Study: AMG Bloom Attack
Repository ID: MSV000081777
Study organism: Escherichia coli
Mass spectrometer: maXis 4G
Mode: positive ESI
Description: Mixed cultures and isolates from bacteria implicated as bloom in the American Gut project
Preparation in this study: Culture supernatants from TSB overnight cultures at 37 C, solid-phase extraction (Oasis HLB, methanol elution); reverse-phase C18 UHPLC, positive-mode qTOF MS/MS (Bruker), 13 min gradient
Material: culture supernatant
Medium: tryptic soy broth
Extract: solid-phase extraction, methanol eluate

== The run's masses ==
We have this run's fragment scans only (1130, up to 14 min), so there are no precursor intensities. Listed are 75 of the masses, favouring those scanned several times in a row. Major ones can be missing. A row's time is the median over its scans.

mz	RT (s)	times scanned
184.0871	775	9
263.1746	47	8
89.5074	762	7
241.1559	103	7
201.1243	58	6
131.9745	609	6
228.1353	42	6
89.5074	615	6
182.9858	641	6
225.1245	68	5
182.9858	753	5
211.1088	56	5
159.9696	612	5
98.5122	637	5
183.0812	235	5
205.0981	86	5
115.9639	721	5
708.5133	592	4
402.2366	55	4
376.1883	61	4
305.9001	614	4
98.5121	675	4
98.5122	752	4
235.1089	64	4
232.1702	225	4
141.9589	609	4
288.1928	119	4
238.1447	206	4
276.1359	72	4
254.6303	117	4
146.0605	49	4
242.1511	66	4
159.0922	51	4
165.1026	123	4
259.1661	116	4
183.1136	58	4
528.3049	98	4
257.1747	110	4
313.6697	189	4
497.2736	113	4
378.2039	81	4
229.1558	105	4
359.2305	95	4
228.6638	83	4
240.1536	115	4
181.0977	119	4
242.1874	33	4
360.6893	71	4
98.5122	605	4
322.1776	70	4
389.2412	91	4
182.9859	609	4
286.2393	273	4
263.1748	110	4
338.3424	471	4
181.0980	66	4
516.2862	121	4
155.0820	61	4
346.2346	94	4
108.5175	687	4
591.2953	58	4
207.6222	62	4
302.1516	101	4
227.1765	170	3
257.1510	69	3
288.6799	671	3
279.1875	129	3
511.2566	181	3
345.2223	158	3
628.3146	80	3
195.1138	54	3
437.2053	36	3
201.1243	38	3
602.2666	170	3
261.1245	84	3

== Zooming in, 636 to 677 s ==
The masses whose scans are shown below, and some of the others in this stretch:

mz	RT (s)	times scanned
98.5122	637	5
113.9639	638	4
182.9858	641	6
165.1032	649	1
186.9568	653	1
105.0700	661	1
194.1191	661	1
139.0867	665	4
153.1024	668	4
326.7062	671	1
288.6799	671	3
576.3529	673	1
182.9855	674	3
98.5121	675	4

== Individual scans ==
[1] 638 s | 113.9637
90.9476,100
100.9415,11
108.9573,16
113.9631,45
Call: Likely iron adduct ion: FeC2H4NO+. This scan alone may not settle the call. Estimated probability 0.94.

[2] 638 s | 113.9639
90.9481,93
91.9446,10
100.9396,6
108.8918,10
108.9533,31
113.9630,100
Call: Likely iron adduct ion: FeC2H4NO+. Estimated probability 0.96.

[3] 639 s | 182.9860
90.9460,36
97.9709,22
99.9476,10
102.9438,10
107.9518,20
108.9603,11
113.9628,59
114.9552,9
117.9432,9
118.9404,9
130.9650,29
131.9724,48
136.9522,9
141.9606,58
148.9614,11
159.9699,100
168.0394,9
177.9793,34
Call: Reads as inorganic or metal-containing ion. This scan alone may not settle the call. Estimated probability 0.78.

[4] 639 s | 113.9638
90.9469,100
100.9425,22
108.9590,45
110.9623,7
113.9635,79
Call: Likely iron adduct ion: FeC2H4NO+. Estimated probability 0.96.

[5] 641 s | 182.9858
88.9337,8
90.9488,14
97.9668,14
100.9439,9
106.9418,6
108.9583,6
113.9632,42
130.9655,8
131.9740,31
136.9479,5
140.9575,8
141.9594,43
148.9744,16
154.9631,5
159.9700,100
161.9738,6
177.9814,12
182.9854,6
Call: Reads as inorganic or metal-containing ion. Estimated probability 0.80.

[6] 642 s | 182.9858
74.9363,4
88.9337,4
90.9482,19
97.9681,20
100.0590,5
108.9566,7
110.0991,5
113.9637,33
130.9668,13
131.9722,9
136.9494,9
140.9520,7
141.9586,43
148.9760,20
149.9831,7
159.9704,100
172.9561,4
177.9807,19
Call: Reads as inorganic or metal-containing ion. Estimated probability 0.80.

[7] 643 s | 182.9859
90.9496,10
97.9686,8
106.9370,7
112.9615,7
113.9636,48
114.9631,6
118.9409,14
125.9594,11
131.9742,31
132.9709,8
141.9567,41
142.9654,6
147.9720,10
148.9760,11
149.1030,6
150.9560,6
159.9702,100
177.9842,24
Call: Reads as inorganic or metal-containing ion. This scan alone may not settle the call. Estimated probability 0.78.

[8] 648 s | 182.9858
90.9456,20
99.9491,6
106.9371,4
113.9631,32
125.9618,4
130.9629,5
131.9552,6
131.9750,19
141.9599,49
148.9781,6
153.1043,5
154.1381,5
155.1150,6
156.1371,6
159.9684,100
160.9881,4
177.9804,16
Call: Reads as inorganic or metal-containing ion. Estimated probability 0.80.

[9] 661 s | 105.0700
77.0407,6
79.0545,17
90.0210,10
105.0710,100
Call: Ion formula C8H9+; adduct and structure open. Estimated probability 0.94.
Fragment ions: 105.0710 C8H9+ (precursor); 79.0545 C6H7+ (loss of C2H2)

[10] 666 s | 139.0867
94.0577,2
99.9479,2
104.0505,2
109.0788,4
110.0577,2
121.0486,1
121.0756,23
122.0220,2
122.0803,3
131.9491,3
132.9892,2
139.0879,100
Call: Likely formula C7H10N2O ([M+H]+, ion C7H11N2O+). This scan alone may not settle the call. Estimated probability 0.87.
Ranked candidates for C7H10N2O [M+H]+: 0.27 2-(3-methylpyrazin-2-yl)ethanol, Cc1nccnc1CCO; 0.19 2-(6-methylpyrazin-2-yl)ethanol, Cc1cncc(CCO)n1; 0.04 2-(5-methylpyrazin-2-yl)ethanol, Cc1cnc(CCO)cn1; 0.03 3-(2-methyl-1H-imidazol-5-yl)prop-2-en-1-ol, Cc1ncc(C=CCO)[nH]1; 0.47 not listed
Fragment ions: 139.0879 C7H11N2O+ (precursor); 121.0756 C7H9N2+ (loss of H2O); 104.0505 C7H6N+ (loss of H2O + NH3)

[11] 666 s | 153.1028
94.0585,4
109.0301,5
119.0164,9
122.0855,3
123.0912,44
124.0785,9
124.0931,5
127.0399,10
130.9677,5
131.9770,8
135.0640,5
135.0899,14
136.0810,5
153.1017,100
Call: Likely formula C8H12N2O ([M+H]+, ion C8H13N2O+).

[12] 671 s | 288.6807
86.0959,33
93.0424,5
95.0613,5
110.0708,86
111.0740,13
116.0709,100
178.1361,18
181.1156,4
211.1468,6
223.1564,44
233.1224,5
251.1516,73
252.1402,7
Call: Low-mass fragments fit 86.0959 C5H12N+. Often a marker: 86.0959 (leucine or isoleucine immonium); isomers are possible.

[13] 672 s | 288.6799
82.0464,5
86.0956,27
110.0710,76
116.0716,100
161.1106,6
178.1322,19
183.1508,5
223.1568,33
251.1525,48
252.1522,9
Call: Low-mass fragments fit 86.0956 C5H12N+. Often a marker: 86.0956 (leucine or isoleucine immonium); isomers are possible.

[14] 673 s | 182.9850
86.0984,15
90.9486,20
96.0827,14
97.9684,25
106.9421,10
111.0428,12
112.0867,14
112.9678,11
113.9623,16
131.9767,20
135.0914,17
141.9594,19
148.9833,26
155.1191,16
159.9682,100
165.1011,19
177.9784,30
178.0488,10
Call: Reads as inorganic or metal-containing ion. This scan alone may not settle the call. Estimated probability 0.78.

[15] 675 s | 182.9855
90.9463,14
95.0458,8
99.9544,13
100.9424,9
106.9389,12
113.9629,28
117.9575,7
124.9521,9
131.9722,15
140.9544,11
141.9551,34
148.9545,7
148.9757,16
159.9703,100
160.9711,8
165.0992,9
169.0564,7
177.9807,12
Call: Tentative composition C9H4NaOS+. This scan alone may not settle the call. Much of the strong signal is not assigned to this ion.

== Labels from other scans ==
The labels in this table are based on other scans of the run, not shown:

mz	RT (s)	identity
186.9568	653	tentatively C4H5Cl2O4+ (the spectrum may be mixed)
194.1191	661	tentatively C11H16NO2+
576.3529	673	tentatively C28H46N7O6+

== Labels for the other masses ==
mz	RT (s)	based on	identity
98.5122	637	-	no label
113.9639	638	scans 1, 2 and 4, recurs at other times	probably an iron adduct ion (perhaps background, or a peak's tail)
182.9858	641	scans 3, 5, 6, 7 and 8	probably an inorganic or metal-containing ion
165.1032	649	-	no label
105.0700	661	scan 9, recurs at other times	C8H9+ (perhaps background, or a peak's tail)
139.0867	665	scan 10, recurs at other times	probably C7H10N2O [M+H]+ (perhaps background, or a peak's tail)
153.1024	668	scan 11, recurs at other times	probably C8H12N2O [M+H]+ (perhaps background, or a peak's tail)
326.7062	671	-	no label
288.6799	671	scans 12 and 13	no label
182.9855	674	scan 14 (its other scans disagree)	probably an inorganic or metal-containing ion
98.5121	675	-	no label